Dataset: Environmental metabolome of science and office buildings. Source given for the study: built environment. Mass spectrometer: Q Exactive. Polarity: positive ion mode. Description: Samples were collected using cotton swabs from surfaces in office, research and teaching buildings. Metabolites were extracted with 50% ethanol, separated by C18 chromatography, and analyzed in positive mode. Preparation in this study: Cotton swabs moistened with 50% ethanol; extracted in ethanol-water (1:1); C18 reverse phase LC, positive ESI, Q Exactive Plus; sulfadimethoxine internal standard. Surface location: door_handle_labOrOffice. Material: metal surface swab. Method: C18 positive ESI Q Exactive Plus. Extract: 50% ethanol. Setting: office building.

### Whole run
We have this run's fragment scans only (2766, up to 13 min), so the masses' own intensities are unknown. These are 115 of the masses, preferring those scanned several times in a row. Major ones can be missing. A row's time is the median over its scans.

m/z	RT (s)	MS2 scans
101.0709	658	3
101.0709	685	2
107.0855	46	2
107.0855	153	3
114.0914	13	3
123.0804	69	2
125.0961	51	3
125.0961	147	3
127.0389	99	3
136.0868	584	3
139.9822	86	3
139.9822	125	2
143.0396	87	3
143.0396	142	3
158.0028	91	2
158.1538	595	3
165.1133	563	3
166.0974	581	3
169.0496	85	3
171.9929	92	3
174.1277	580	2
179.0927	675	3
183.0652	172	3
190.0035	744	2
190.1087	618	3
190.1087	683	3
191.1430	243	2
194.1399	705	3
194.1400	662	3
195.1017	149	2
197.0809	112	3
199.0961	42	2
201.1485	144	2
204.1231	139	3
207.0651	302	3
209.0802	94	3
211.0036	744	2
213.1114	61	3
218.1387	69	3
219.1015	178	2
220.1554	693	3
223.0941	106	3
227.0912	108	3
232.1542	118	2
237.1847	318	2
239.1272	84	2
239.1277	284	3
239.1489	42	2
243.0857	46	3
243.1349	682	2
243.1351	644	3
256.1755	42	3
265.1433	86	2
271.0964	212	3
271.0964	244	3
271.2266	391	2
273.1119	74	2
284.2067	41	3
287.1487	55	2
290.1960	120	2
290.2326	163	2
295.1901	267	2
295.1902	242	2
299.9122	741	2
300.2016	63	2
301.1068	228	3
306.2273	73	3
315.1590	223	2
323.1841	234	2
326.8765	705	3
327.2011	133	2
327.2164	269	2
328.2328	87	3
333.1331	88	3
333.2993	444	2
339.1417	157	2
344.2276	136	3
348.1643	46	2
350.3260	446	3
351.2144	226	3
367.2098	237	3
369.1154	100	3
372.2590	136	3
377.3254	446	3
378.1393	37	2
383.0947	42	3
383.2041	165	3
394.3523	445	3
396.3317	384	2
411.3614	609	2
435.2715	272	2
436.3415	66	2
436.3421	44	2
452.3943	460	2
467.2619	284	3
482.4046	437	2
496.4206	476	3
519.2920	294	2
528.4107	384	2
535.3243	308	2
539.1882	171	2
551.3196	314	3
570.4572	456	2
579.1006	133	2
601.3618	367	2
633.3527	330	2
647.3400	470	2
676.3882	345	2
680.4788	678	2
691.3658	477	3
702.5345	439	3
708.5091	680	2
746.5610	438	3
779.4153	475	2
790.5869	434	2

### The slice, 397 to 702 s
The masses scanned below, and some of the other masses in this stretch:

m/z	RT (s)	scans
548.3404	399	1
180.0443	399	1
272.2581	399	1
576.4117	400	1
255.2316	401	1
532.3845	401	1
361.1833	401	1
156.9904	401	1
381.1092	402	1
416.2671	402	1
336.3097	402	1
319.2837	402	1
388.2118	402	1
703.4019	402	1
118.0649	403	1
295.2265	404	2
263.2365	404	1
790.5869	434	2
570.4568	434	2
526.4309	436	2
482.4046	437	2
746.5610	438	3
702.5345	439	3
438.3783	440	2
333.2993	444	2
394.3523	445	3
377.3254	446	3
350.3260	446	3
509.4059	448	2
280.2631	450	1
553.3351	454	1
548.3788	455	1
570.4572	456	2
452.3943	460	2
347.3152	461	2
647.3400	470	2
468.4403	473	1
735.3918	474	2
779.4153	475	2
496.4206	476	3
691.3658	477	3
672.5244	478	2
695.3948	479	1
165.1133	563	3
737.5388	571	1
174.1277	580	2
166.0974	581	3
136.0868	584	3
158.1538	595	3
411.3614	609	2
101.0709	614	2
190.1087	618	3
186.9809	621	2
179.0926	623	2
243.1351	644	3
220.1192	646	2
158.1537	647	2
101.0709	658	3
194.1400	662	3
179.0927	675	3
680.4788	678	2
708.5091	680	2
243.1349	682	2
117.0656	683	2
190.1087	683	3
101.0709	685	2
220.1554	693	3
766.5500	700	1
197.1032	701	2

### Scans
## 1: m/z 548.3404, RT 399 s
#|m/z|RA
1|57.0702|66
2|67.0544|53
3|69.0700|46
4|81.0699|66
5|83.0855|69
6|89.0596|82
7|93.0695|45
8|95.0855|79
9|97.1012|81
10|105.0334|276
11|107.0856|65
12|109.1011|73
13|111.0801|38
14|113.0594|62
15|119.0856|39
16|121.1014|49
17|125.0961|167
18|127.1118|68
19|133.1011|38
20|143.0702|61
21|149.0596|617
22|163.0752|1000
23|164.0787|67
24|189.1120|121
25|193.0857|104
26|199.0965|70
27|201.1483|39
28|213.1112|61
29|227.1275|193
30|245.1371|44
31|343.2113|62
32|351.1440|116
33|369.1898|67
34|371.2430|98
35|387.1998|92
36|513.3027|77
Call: Best ion formula, uncertain: C27H50NO10+.
Annotated peaks: 387.1998 C19H31O8+ (loss of C8H19NO2) | 371.2430 C20H35O6+ (loss of C7H15NO4) | 343.2113 C18H31O6+ | 227.1275 C12H19O4+ | 213.1112 C11H17O4+ | 199.0965 C10H15O4+ | 193.0857 C11H13O3+ | 189.1120 C9H17O4+ | 163.0752 C10H11O2+ | 149.0596 C9H9O2+ | 143.0702 C7H11O3+ | 127.1118 C8H15O+ | 125.0961 C8H13O+ | 121.1014 C9H13+ | 113.0594 C6H9O2+ | 109.1011 C8H13+ | 107.0856 C8H11+ | 105.0334 C7H5O+ | 97.1012 C7H13+ | 95.0855 C7H11+ | 93.0695 C7H9+ | 89.0596 C4H9O2+ | 83.0855 C6H11+ | 81.0699 C6H9+ | 69.0700 C5H9+ | 67.0544 C5H7+ | 57.0702 C4H9+

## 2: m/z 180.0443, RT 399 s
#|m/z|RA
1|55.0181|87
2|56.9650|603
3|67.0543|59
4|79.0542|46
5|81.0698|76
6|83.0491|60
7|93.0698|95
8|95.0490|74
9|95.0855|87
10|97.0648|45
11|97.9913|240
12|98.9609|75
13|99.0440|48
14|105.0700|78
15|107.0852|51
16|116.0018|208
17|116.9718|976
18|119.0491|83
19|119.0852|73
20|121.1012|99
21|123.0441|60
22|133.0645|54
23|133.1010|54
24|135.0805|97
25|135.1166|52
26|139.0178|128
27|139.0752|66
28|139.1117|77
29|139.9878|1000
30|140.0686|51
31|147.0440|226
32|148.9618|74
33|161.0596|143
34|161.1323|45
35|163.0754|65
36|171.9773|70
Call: By mass alone: 105.0700 C8H9+, 55.0181 C3H3O+.

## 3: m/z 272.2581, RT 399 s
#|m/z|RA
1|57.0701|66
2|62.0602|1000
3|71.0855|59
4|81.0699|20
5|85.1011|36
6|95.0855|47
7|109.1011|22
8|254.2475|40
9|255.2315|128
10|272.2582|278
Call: C16H33NO2, seen as [M+H]+. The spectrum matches Myristoyl Ethanolamide, CCCCCCCCCCCCCC(=O)NCCO (MSI level 2). Shorthand NAE 14:0. Chain isomers are possible. (Organic nitrogen compounds / Organonitrogen compounds).
Annotated peaks: 272.2582 C16H34NO2+ precursor | 254.2475 C16H32NO+ (loss of H2O) | 95.0855 C7H11+ | 85.1011 C6H13+ (loss of C10H21NO2) | 81.0699 C6H9+ | 71.0855 C5H11+ | 62.0602 C2H8NO+ | 57.0701 C4H9+

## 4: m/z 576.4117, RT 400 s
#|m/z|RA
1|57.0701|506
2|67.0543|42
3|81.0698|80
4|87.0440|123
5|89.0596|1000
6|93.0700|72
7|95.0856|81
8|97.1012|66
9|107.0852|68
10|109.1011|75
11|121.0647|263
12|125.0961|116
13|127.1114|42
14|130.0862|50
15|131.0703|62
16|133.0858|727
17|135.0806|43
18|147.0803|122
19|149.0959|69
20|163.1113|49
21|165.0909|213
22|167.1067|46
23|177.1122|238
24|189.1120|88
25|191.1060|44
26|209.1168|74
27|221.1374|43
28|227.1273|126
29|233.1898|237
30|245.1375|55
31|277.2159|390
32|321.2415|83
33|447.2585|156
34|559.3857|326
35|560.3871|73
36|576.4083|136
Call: [M+NH4]+ of C30H54O9; best candidate, uncertain: Anapoe-X-114, CC(C)(C)CC(C)(C)c1ccc(OCCOCCOCCOCCOCCOCCOCCOCCO)cc1.
Annotated peaks: 576.4083 C30H58NO9+ precursor | 559.3857 C30H55O9+ (loss of NH3) | 447.2585 C22H39O9+ (loss of C8H19N) | 277.2159 C18H29O2+ | 245.1375 C12H21O5+ | 233.1898 C16H25O+ | 227.1273 C12H19O4+ | 221.1374 C10H21O5+ | 209.1168 C12H17O3+ | 191.1060 C12H15O2+ | 189.1120 C9H17O4+ | 177.1122 C8H17O4+ | 167.1067 C10H15O2+ | 165.0909 C10H13O2+ | 163.1113 C11H15O+ | 149.0959 C10H13O+ | 147.0803 C10H11O+ | 135.0806 C9H11O+ | 133.0858 C6H13O3+ | 131.0703 C6H11O3+ | 127.1114 C8H15O+ | 125.0961 C8H13O+ | 121.0647 C8H9O+ | 109.1011 C8H13+ | 107.0852 C8H11+ | 97.1012 C7H13+ | 95.0856 C7H11+ | 93.0700 C7H9+ | 89.0596 C4H9O2+ | 87.0440 C4H7O2+ | 81.0698 C6H9+ | 67.0543 C5H7+ | 57.0701 C4H9+
Chance of each structure for C30H54O9 [M+NH4]+: Anapoe-X-114, CC(C)(C)CC(C)(C)c1ccc(OCCOCCOCCOCCOCCOCCOCCOCCO)cc1: 52% | CCCCCCCCc1ccc(OCCOCCOCCOCCOCCOCCOCCOCCO)cc1: 11% | not listed: 37%

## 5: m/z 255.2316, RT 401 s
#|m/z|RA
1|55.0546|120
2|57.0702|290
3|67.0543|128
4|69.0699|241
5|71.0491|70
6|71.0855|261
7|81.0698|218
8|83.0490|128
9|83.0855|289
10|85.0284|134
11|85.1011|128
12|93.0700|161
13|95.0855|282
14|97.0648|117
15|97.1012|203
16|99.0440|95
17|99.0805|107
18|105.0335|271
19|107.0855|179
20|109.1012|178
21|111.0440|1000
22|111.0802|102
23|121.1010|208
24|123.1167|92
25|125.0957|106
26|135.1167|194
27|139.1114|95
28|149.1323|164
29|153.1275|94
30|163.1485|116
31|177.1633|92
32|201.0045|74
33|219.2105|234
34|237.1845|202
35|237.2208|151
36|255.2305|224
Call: Comes out with scan 3, and the two masses fit one molecule, C16H33NO2, as [M+H]+ there and [M+H-NH3]+ here. So this ion is probably C16H31O2+.
Annotated peaks: 255.2305 C16H31O2+ precursor | 237.2208 C16H29O+ (loss of H2O) | 219.2105 C16H27+ (loss of 2 H2O) | 177.1633 C13H21+ | 153.1275 C10H17O+ (loss of C6H14O) | 139.1114 C9H15O+ (loss of C7H16O) | 135.1167 C10H15+ | 125.0957 C8H13O+ (loss of C8H18O) | 123.1167 C9H15+ (loss of C7H16O2) | 121.1010 C9H13+ | 111.0802 C7H11O+ (loss of C9H20O) | 109.1012 C8H13+ (loss of C8H18O2) | 107.0855 C8H11+ | 99.0805 C6H11O+ (loss of C10H20O) | 99.0440 C5H7O2+ (loss of C11H24) | 97.1012 C7H13+ (loss of C9H18O2) | 97.0648 C6H9O+ (loss of C10H22O) | 95.0855 C7H11+ (loss of C9H20O2) | 93.0700 C7H9+ | 85.1011 C6H13+ (loss of C10H18O2) | 85.0284 C4H5O2+ (loss of C12H26) | 83.0855 C6H11+ (loss of C10H20O2) | 83.0490 C5H7O+ (loss of C11H24O) | 81.0698 C6H9+ (loss of C10H22O2) | 71.0855 C5H11+ (loss of C11H20O2) | 71.0491 C4H7O+ (loss of C12H24O) | 69.0699 C5H9+ (loss of C11H22O2) | 67.0543 C5H7+ (loss of C11H24O2) | 57.0702 C4H9+ (loss of C12H22O2) | 55.0546 C4H7+

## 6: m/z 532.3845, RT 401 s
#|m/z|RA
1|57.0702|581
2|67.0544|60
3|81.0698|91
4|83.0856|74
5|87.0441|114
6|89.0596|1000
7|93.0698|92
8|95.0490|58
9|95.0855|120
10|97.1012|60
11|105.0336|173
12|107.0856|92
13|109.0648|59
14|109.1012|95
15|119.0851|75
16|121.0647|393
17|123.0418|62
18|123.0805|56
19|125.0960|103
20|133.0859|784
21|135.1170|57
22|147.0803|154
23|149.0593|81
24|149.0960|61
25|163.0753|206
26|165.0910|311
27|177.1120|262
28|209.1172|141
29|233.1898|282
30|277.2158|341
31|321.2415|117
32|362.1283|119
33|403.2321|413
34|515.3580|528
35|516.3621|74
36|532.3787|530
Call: Losses from the precursor: NH3 to 515.3580. Candidate ion formulas, none certain: C28H54NO8+ 0.89. If C28H54NO8+: peaks explained: 515.3580 C28H51O8+, 403.2321 C20H35O8+, 277.2158 C18H29O2+, 233.1898 C16H25O+, 209.1172 C12H17O3+, 165.0910 C10H13O2+, 163.0753 C10H11O2+, 149.0960 C10H13O+, 149.0593 C9H9O2+, 147.0803 C10H11O+, 135.1170 C10H15+, 125.0960 C8H13O+, 123.0805 C8H11O+, 121.0647 C8H9O+, 119.0851 C9H11+, 109.1012 C8H13+, 109.0648 C7H9O+, 107.0856 C8H11+, 105.0336 C7H5O+, 97.1012 C7H13+, 95.0855 C7H11+, 95.0490 C6H7O+, 93.0698 C7H9+, 87.0441 C4H7O2+, 83.0856 C6H11+, 81.0698 C6H9+, 67.0544 C5H7+, 57.0702 C4H9+.

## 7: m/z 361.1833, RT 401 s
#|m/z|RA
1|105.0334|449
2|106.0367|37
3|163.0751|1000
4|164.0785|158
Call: Best ion formula, uncertain: C20H26NO5+. The selected precursor is its M+1 isotope peak.

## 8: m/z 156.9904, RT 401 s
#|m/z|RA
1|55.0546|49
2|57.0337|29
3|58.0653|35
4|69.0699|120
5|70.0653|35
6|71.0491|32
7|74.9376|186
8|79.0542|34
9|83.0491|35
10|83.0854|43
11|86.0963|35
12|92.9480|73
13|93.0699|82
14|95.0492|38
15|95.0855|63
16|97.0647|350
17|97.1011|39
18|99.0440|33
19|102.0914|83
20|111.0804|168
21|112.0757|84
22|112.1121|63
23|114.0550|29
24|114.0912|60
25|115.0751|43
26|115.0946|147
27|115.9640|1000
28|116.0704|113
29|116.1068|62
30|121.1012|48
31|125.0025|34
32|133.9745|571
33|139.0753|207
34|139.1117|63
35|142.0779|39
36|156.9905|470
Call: No confident match or formula.

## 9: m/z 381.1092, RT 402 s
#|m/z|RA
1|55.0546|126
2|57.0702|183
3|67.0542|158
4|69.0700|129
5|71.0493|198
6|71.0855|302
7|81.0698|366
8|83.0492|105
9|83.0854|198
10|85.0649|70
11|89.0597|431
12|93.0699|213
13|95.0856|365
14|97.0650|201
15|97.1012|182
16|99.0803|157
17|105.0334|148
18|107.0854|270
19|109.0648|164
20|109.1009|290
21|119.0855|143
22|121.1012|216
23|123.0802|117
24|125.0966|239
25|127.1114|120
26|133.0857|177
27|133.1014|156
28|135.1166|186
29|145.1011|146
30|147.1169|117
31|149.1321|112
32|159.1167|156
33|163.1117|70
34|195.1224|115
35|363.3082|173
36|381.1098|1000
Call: By mass alone: 163.1117 C11H15O+, 159.1167 C12H15+, 149.1321 C11H17+, 147.1169 C11H15+, 145.1011 C11H13+, 135.1166 C10H15+, 133.1014 C10H13+, 133.0857 C6H13O3+, 127.1114 C8H15O+, 125.0966 C8H13O+, 123.0802 C8H11O+, 121.1012 C9H13+, 119.0855 C9H11+, 109.1009 C8H13+, 109.0648 C7H9O+, 107.0854 C8H11+, 99.0803 C6H11O+, 97.1012 C7H13+, 97.0650 C6H9O+, 95.0856 C7H11+, 93.0699 C7H9+, 89.0597 C4H9O2+, 85.0649 C5H9O+, 83.0854 C6H11+, 83.0492 C5H7O+, 81.0698 C6H9+, 71.0855 C5H11+, 71.0493 C4H7O+, 69.0700 C5H9+, 67.0542 C5H7+, 57.0702 C4H9+, 55.0546 C4H7+. Often a marker: 133.0857 (polyethylene glycol unit), 89.0597 (polyethylene glycol unit); isomers are possible. Candidate ion formulas, none certain: C18H22O7P+ 0.17. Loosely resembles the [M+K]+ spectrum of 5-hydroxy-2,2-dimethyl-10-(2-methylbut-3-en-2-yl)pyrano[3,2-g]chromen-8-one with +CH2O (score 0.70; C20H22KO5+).

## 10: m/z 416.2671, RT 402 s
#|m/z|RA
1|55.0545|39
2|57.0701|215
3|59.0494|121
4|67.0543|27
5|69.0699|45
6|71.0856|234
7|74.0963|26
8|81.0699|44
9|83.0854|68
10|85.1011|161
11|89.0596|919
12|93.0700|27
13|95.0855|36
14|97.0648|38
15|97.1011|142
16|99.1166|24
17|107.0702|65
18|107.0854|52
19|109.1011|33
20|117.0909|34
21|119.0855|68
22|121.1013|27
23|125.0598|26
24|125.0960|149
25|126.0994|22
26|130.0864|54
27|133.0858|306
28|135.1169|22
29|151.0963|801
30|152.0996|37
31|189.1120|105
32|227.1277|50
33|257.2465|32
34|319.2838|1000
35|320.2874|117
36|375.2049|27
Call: Tentatively 2-[2-(2-dodecoxyethoxy)ethoxy]ethyl hydrogen sulfate, CCCCCCCCCCCCOCCOCCOCCOS(=O)(=O)O or a related isomer (C18H38O7S, [M+NH4]+).
Annotated peaks: 319.2838 C18H39O4+ (loss of H3NO3S) | 227.1277 C12H19O4+ | 189.1120 C9H17O4+ | 151.0963 C6H15O4+ | 133.0858 C6H13O3+ | 125.0960 C8H13O+ | 119.0855 C9H11+ | 107.0854 C8H11+ | 107.0702 C4H11O3+ | 97.1011 C7H13+ | 89.0596 C4H9O2+ | 85.1011 C6H13+ | 83.0854 C6H11+ | 81.0699 C6H9+ | 71.0856 C5H11+ | 69.0699 C5H9+ | 59.0494 C3H7O+ | 57.0701 C4H9+

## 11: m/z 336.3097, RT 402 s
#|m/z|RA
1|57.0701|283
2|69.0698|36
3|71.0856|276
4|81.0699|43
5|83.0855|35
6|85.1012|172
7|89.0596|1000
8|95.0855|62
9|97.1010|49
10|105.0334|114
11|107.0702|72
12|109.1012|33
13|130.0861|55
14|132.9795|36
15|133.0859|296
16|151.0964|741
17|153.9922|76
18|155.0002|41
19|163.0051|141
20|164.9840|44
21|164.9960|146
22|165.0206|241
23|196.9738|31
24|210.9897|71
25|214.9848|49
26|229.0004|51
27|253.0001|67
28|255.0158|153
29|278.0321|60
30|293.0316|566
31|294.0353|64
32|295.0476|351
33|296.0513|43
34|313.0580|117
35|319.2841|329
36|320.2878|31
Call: Tentatively Triethylene Glycol Monododecyl Ether, CCCCCCCCCCCCOCCOCCOCCO or a related isomer (C18H38O4, [M+NH4]+).
Annotated peaks: 319.2841 C18H39O4+ (loss of NH3) | 151.0964 C6H15O4+ (loss of C12H27N) | 107.0702 C4H11O3+ | 97.1010 C7H13+ | 95.0855 C7H11+ | 85.1012 C6H13+ | 81.0699 C6H9+ | 71.0856 C5H11+ | 57.0701 C4H9+

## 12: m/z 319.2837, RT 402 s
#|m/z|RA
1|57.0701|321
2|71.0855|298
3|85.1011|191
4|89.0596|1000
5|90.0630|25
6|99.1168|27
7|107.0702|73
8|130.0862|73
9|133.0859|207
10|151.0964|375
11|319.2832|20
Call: Elutes with scan 11, and the two masses fit one molecule, C18H38O4, as [M+NH4]+ there and [M+H]+ here. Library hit: Triethylene Glycol Monododecyl Ether; C18H38O4; [M+H]+; CCCCCCCCCCCCOCCOCCOCCO. Chain, branch and double-bond positions are not determined.
Annotated peaks: 319.2832 C18H39O4+ precursor | 151.0964 C6H15O4+ (loss of C12H24) | 107.0702 C4H11O3+ | 99.1168 C7H15+ | 85.1011 C6H13+ | 71.0855 C5H11+ | 57.0701 C4H9+

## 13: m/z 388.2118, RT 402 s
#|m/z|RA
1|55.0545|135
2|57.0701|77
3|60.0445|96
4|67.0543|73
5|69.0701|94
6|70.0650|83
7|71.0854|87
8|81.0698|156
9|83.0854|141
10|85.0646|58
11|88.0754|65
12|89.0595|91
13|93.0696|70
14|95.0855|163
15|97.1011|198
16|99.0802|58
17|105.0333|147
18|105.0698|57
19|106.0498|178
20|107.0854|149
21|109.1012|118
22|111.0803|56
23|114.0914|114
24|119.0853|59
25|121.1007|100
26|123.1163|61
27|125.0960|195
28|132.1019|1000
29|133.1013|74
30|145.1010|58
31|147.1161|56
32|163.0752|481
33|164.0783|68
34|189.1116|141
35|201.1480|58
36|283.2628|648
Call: Ion formula C22H30NO5+; adduct and structure open. A better scan would help confirm this.
Annotated peaks: 201.1480 C11H21O3+ (loss of C11H9NO2) | 189.1116 C9H17O4+ (loss of C13H13NO) | 163.0752 C10H11O2+ | 147.1161 C11H15+ | 145.1010 C11H13+ | 133.1013 C10H13+ | 125.0960 C8H13O+ | 123.1163 C9H15+ | 121.1007 C9H13+ | 119.0853 C9H11+ | 111.0803 C7H11O+ | 109.1012 C8H13+ | 107.0854 C8H11+ | 105.0698 C8H9+ | 105.0333 C7H5O+ | 99.0802 C6H11O+ | 97.1011 C7H13+ | 95.0855 C7H11+ | 93.0696 C7H9+ | 85.0646 C5H9O+ | 83.0854 C6H11+ | 81.0698 C6H9+ | 71.0854 C5H11+ | 69.0701 C5H9+ | 67.0543 C5H7+ | 57.0701 C4H9+ | 55.0545 C4H7+

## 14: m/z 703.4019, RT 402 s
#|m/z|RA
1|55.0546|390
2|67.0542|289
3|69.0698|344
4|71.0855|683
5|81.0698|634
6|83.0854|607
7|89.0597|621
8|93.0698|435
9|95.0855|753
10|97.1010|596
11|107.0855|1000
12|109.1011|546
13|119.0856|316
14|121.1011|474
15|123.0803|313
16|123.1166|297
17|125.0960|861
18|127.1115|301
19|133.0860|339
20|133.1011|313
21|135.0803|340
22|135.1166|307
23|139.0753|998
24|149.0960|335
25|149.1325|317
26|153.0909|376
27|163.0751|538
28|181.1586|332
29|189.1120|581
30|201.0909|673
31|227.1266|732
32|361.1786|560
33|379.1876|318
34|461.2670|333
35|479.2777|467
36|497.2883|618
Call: By mass alone: 149.1325 C11H17+, 149.0960 C10H13O+, 135.1166 C10H15+, 135.0803 C9H11O+, 133.1011 C10H13+, 133.0860 C6H13O3+, 127.1115 C8H15O+, 125.0960 C8H13O+, 123.1166 C9H15+, 123.0803 C8H11O+, 121.1011 C9H13+, 119.0856 C9H11+, 109.1011 C8H13+, 107.0855 C8H11+, 97.1010 C7H13+, 95.0855 C7H11+, 93.0698 C7H9+, 89.0597 C4H9O2+, 83.0854 C6H11+, 81.0698 C6H9+, 71.0855 C5H11+, 69.0698 C5H9+, 67.0542 C5H7+, 55.0546 C4H7+. Often a marker: 133.0860 (polyethylene glycol unit), 89.0597 (polyethylene glycol unit); isomers are possible. Candidate ion formulas, none certain: C37H60NaO11+ 0.22; C39H59O11+ 0.10.

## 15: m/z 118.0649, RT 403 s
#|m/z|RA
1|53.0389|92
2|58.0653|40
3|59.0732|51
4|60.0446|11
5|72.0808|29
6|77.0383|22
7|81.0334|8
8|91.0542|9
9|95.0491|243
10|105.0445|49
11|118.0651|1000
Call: Best ion formula, uncertain: C8H8N+.

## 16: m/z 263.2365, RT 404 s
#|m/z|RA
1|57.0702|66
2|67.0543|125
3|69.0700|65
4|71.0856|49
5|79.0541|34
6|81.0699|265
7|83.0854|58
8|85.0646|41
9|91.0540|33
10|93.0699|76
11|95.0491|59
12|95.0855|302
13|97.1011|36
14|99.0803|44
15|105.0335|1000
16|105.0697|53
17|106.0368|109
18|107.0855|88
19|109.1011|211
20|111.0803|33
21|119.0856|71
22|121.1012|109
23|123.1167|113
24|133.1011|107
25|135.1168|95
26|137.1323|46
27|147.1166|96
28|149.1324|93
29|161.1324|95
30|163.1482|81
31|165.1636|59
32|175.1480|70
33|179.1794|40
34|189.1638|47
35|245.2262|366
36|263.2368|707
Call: Ion formula C18H31O+; adduct and structure open.
Annotated peaks: 263.2368 C18H31O+ precursor | 245.2262 C18H29+ (loss of H2O) | 189.1638 C14H21+ (loss of C4H10O) | 175.1480 C13H19+ (loss of C5H12O) | 165.1636 C12H21+ (loss of C6H10O) | 163.1482 C12H19+ (loss of C6H12O) | 161.1324 C12H17+ (loss of C6H14O) | 149.1324 C11H17+ (loss of C7H14O) | 147.1166 C11H15+ (loss of C7H16O) | 137.1323 C10H17+ (loss of C8H14O) | 135.1168 C10H15+ (loss of C8H16O) | 133.1011 C10H13+ (loss of C8H18O) | 123.1167 C9H15+ (loss of C9H16O) | 121.1012 C9H13+ (loss of C9H18O) | 119.0856 C9H11+ (loss of C9H20O) | 109.1011 C8H13+ (loss of C10H18O) | 107.0855 C8H11+ (loss of C10H20O) | 105.0697 C8H9+ (loss of C10H22O) | 99.0803 C6H11O+ (loss of C12H20) | 95.0855 C7H11+ (loss of C11H20O) | 95.0491 C6H7O+ (loss of C12H24) | 93.0699 C7H9+ (loss of C11H22O) | 85.0646 C5H9O+ (loss of C13H22) | 83.0854 C6H11+ (loss of C12H20O) | 81.0699 C6H9+ (loss of C12H22O) | 71.0856 C5H11+ (loss of C13H20O) | 69.0700 C5H9+ (loss of C13H22O) | 67.0543 C5H7+ (loss of C13H24O) | 57.0702 C4H9+

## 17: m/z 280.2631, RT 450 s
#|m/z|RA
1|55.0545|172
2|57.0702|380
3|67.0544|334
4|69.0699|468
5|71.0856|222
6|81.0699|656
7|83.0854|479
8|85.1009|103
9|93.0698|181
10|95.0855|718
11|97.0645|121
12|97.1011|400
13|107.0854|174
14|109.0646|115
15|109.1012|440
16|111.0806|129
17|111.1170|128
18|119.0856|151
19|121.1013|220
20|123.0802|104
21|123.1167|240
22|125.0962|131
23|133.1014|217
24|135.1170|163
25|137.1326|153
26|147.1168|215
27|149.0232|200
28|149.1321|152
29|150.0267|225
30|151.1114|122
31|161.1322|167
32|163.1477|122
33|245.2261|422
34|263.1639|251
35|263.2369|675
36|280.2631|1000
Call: Ion formula C18H34NO+; adduct and structure open. Class: Fatty Acyls.
Annotated peaks: 280.2631 C18H34NO+ precursor | 263.2369 C18H31O+ (loss of NH3) | 245.2261 C18H29+ (loss of H2O + NH3) | 163.1477 C12H19+ (loss of C6H15NO) | 151.1114 C10H15O+ (loss of C8H19N) | 149.1321 C11H17+ (loss of C7H17NO) | 147.1168 C11H15+ | 137.1326 C10H17+ (loss of C8H17NO) | 135.1170 C10H15+ (loss of C8H19NO) | 133.1014 C10H13+ | 125.0962 C8H13O+ (loss of C10H21N) | 123.1167 C9H15+ (loss of C9H19NO) | 123.0802 C8H11O+ (loss of C10H23N) | 121.1013 C9H13+ (loss of C9H21NO) | 119.0856 C9H11+ | 111.1170 C8H15+ (loss of C10H19NO) | 111.0806 C7H11O+ (loss of C11H23N) | 109.1012 C8H13+ (loss of C10H21NO) | 109.0646 C7H9O+ (loss of C11H25N) | 107.0854 C8H11+ (loss of C10H23NO) | 97.1011 C7H13+ (loss of C11H21NO) | 97.0645 C6H9O+ (loss of C12H25N) | 95.0855 C7H11+ (loss of C11H23NO) | 93.0698 C7H9+ (loss of C11H25NO) | 85.1009 C6H13+ (loss of C12H21NO) | 83.0854 C6H11+ (loss of C12H23NO) | 81.0699 C6H9+ (loss of C12H25NO) | 71.0856 C5H11+ | 69.0699 C5H9+ | 67.0544 C5H7+ | 57.0702 C4H9+ | 55.0545 C4H7+

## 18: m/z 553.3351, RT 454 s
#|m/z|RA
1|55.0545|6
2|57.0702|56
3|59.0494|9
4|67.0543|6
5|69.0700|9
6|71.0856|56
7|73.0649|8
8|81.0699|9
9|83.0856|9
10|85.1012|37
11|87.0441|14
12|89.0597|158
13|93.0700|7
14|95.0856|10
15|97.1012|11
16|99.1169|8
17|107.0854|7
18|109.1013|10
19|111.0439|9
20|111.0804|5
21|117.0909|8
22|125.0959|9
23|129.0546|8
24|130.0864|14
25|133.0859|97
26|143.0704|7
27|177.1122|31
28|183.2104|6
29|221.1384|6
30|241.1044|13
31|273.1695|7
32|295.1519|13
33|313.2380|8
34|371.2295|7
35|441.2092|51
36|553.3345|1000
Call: C28H50NaO9+; most likely C28H50O9 as [M+Na]+. No structure assigned. Another ion of the same compound would help confirm this.
Annotated peaks: 553.3345 C28H50NaO9+ precursor | 441.2092 C20H34NaO9+ (loss of C8H16) | 313.2380 C18H33O4+ | 295.1519 C14H24NaO5+ | 273.1695 C14H25O5+ | 241.1044 C10H18NaO5+ | 177.1122 C8H17O4+ | 143.0704 C7H11O3+ | 133.0859 C6H13O3+ | 129.0546 C6H9O3+ | 125.0959 C8H13O+ | 117.0909 C6H13O2+ | 111.0439 C6H7O2+ | 109.1013 C8H13+ | 107.0854 C8H11+ | 99.1169 C7H15+ | 97.1012 C7H13+ | 95.0856 C7H11+ | 93.0700 C7H9+ | 89.0597 C4H9O2+ | 87.0441 C4H7O2+ | 85.1012 C6H13+ | 83.0856 C6H11+ | 81.0699 C6H9+ | 73.0649 C4H9O+ | 71.0856 C5H11+ | 69.0700 C5H9+ | 59.0494 C3H7O+ | 57.0702 C4H9+

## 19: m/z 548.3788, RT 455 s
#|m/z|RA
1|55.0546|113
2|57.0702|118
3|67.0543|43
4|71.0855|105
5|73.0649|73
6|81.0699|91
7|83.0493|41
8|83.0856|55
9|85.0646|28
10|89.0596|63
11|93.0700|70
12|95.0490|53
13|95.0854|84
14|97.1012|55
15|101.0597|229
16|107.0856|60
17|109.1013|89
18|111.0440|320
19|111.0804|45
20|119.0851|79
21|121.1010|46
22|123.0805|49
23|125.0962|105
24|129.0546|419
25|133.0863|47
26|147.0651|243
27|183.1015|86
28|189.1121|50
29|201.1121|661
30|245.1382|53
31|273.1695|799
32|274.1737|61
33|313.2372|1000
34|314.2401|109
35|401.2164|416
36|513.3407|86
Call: Appears at about the same time as scan 18, and together they fit one molecule, C28H50O9, as [M+Na]+ there and [M+NH4]+ here. So this ion is probably C28H54NO9+.
Annotated peaks: 513.3407 C28H49O8+ (loss of H2O + NH3) | 313.2372 C18H33O4+ | 273.1695 C14H25O5+ | 245.1382 C12H21O5+ | 201.1121 C10H17O4+ | 189.1121 C9H17O4+ | 183.1015 C10H15O3+ | 147.0651 C6H11O4+ | 133.0863 C6H13O3+ | 129.0546 C6H9O3+ | 125.0962 C8H13O+ | 123.0805 C8H11O+ | 121.1010 C9H13+ | 119.0851 C9H11+ | 111.0804 C7H11O+ | 111.0440 C6H7O2+ | 109.1013 C8H13+ | 107.0856 C8H11+ | 101.0597 C5H9O2+ | 97.1012 C7H13+ | 95.0854 C7H11+ | 95.0490 C6H7O+ | 93.0700 C7H9+ | 89.0596 C4H9O2+ | 83.0856 C6H11+ | 83.0493 C5H7O+ | 81.0699 C6H9+ | 73.0649 C4H9O+ | 71.0855 C5H11+ | 67.0543 C5H7+ | 57.0702 C4H9+ | 55.0546 C4H7+

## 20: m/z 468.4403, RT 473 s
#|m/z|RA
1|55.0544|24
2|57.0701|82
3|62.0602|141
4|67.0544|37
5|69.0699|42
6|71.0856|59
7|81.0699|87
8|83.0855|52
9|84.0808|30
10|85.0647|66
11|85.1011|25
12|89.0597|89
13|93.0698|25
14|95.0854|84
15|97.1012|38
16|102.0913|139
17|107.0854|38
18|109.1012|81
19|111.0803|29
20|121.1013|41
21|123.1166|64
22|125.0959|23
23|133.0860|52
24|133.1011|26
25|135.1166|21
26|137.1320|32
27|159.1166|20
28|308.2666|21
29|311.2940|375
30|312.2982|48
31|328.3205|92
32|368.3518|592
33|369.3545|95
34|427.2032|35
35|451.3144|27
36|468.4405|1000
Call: C29H58NO3+; most likely C29H57NO3 as [M+H]+. No structure assigned.
Annotated peaks: 468.4405 C29H58NO3+ precursor | 368.3518 C23H46NO2+ (loss of C6H12O) | 328.3205 C20H42NO2+ (loss of C9H16O) | 311.2940 C20H39O2+ (loss of C9H19NO) | 137.1320 C10H17+ | 133.1011 C10H13+ | 123.1166 C9H15+ | 121.1013 C9H13+ | 111.0803 C7H11O+ | 109.1012 C8H13+ | 107.0854 C8H11+ | 102.0913 C5H12NO+ | 97.1012 C7H13+ | 95.0854 C7H11+ | 93.0698 C7H9+ | 85.1011 C6H13+ | 85.0647 C5H9O+ | 84.0808 C5H10N+ | 83.0855 C6H11+ | 81.0699 C6H9+ | 71.0856 C5H11+ | 69.0699 C5H9+ | 67.0544 C5H7+ | 62.0602 C2H8NO+ | 57.0701 C4H9+ | 55.0544 C4H7+
Chance of each structure for C29H57NO3 [M+H]+: CCCCCCCCCCCCCCCCCC(=O)OCCN1C(C)(C)CC(O)CC1(C)C: 49% | not listed: 51%

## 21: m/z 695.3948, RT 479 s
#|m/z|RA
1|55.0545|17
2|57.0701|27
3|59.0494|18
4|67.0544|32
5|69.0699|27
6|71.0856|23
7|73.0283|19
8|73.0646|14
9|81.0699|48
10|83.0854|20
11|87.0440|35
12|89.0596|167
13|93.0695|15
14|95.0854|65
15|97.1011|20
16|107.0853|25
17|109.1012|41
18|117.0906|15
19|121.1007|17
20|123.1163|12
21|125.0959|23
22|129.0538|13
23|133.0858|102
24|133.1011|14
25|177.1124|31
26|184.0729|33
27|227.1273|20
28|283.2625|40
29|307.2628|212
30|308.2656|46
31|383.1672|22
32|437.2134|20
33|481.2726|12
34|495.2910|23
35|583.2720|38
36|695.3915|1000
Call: By mass alone: 133.1011 C10H13+, 133.0858 C6H13O3+, 125.0959 C8H13O+, 123.1163 C9H15+, 121.1007 C9H13+, 109.1012 C8H13+, 107.0853 C8H11+, 97.1011 C7H13+, 95.0854 C7H11+, 93.0695 C7H9+, 89.0596 C4H9O2+, 87.0440 C4H7O2+, 83.0854 C6H11+, 81.0699 C6H9+, 73.0646 C4H9O+, 73.0283 C3H5O2+, 71.0856 C5H11+, 69.0699 C5H9+, 67.0544 C5H7+, 59.0494 C3H7O+, 57.0701 C4H9+, 55.0545 C4H7+. Often a marker: 133.0858 (polyethylene glycol unit), 89.0596 (polyethylene glycol unit); isomers are possible. Candidate ion formulas, none certain: C32H59N2O14+ 0.13.

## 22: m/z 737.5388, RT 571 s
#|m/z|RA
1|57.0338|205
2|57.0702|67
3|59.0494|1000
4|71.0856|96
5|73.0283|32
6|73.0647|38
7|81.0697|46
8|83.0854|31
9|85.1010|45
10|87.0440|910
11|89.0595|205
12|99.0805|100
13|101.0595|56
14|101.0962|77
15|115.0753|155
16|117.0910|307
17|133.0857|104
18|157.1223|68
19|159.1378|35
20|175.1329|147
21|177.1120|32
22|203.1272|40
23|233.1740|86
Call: By mass alone: 157.1223 C9H17O2+, 133.0857 C6H13O3+, 117.0910 C6H13O2+, 115.0753 C6H11O2+, 101.0962 C6H13O+, 101.0595 C5H9O2+, 99.0805 C6H11O+, 89.0595 C4H9O2+, 87.0440 C4H7O2+, 71.0856 C5H11+, 59.0494 C3H7O+, 57.0702 C4H9+, 57.0338 C3H5O+. Often a marker: 89.0595 (polyethylene glycol unit); isomers are possible. Candidate ion formulas, none certain: C39H77O12+ 0.48.

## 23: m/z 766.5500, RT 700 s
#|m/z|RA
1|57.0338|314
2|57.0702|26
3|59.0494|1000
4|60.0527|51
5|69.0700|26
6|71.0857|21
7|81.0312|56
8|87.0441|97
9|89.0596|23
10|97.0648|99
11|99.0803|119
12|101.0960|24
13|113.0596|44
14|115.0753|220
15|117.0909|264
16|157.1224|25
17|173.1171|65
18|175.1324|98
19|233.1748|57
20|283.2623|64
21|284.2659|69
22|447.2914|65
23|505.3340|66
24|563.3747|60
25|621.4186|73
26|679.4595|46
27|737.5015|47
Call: By mass alone: 173.1171 C9H17O3+, 117.0909 C6H13O2+, 115.0753 C6H11O2+, 99.0803 C6H11O+, 97.0648 C6H9O+, 87.0441 C4H7O2+, 59.0494 C3H7O+, 57.0338 C3H5O+.

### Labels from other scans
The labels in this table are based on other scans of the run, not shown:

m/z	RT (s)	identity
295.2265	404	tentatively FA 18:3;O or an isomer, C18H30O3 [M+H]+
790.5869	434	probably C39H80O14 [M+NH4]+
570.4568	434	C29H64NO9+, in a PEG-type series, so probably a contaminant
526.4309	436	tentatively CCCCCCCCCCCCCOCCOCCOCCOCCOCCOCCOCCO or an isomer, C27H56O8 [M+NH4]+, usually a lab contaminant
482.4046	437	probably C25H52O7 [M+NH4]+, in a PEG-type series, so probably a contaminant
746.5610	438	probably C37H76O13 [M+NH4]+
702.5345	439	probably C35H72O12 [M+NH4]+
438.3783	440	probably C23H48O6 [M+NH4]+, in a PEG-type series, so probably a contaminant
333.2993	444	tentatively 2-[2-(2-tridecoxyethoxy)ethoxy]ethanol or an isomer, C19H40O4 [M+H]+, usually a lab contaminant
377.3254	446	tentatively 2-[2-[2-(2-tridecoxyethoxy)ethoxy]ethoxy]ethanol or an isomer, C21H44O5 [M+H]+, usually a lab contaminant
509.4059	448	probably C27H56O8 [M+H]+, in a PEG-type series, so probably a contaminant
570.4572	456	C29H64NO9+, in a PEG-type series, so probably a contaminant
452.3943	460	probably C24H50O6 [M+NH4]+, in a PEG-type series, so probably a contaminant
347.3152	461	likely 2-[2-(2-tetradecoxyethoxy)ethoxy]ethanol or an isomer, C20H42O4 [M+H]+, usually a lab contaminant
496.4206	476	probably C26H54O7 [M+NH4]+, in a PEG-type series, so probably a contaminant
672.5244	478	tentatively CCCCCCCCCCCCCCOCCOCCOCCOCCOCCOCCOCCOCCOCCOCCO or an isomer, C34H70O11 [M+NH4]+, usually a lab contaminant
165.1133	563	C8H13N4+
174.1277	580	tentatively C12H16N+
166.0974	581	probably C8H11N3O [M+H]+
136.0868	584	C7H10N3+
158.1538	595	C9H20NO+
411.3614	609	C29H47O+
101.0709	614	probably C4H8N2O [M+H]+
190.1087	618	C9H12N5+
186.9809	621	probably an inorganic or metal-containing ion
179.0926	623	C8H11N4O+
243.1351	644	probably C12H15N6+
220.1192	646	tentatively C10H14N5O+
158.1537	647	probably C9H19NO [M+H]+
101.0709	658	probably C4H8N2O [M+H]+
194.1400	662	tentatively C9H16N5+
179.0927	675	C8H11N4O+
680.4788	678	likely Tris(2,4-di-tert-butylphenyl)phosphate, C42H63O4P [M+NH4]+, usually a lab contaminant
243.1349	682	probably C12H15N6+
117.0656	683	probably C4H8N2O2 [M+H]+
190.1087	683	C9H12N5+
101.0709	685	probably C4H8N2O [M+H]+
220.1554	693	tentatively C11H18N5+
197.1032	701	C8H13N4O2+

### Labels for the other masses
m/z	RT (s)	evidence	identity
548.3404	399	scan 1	tentatively C27H50NO10+
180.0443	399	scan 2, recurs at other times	unknown (perhaps background, or a peak's tail)
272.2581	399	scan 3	putatively Myristoyl Ethanolamide or an isomer, C16H33NO2 [M+H]+
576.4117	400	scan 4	tentatively Anapoe-X-114, C30H54O9 [M+NH4]+, usually a lab contaminant
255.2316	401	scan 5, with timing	probably [M+H-NH3]+ of the molecule that gives 272.2581 (putatively Myristoyl Ethanolamide or an isomer)
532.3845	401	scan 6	unknown
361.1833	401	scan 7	perhaps an isotope peak of C20H26NO5+
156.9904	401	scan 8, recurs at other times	unknown (perhaps background, or a peak's tail)
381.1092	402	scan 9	unknown
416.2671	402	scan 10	tentatively 2-[2-(2-dodecoxyethoxy)ethoxy]ethyl hydrogen sulfate or an isomer, C18H38O7S [M+NH4]+, usually a lab contaminant
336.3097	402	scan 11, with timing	probably [M+NH4]+ of the molecule that gives 319.2837 (putatively Triethylene Glycol Monododecyl Ether or an isomer), usually a lab contaminant
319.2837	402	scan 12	putatively Triethylene Glycol Monododecyl Ether or an isomer, C18H38O4 [M+H]+, usually a lab contaminant
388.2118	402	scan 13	probably C22H30NO5+
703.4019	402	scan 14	unknown
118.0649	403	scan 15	tentatively C8H8N+
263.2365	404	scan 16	C18H31O+
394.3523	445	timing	probably [M+NH4]+ of the molecule that gives 377.3254 (C21H44O5), usually a lab contaminant
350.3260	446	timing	probably [M+NH4]+ of the molecule that gives 333.2993 (tentatively 2-[2-(2-tridecoxyethoxy)ethoxy]ethanol or an isomer), usually a lab contaminant
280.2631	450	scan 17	C18H34NO+
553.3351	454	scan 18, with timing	probably [M+Na]+ of the molecule that gives 548.3788 (C28H50O9)
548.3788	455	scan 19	probably C28H50O9 [M+NH4]+
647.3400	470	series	likely an ethoxylated polymer, one of a series with steps of C2H4O
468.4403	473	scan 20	probably C29H57NO3 [M+H]+
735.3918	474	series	likely an ethoxylated polymer, one of a series with steps of C2H4O
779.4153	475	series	likely an ethoxylated polymer, one of a series with steps of C2H4O
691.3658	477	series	likely an ethoxylated polymer, one of a series with steps of C2H4O
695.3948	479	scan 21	unknown
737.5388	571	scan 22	unknown
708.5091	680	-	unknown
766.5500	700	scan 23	unknown

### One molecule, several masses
- At 399 s, 2 masses probably come from one molecule, putatively Myristoyl Ethanolamide or an isomer (C16H33NO2): 272.2581 [M+H]+ and 255.2316 [M+H-NH3]+.
- At 402 s, 2 masses probably come from one molecule, putatively Triethylene Glycol Monododecyl Ether or an isomer (C18H38O4), usually a lab contaminant: 319.2837 [M+H]+ and 336.3097 [M+NH4]+.
- At 444 s, 2 masses probably come from one molecule, tentatively 2-[2-(2-tridecoxyethoxy)ethoxy]ethanol or an isomer (C19H40O4), usually a lab contaminant: 333.2993 [M+H]+ and 350.3260 [M+NH4]+.
- At 446 s, 2 masses probably come from one molecule, tentatively 2-[2-[2-(2-tridecoxyethoxy)ethoxy]ethoxy]ethanol or an isomer (C21H44O5), usually a lab contaminant: 377.3254 [M+H]+ and 394.3523 [M+NH4]+.
- At 455 s, 2 masses probably come from one molecule, C28H50O9: 548.3788 [M+NH4]+ and 553.3351 [M+Na]+.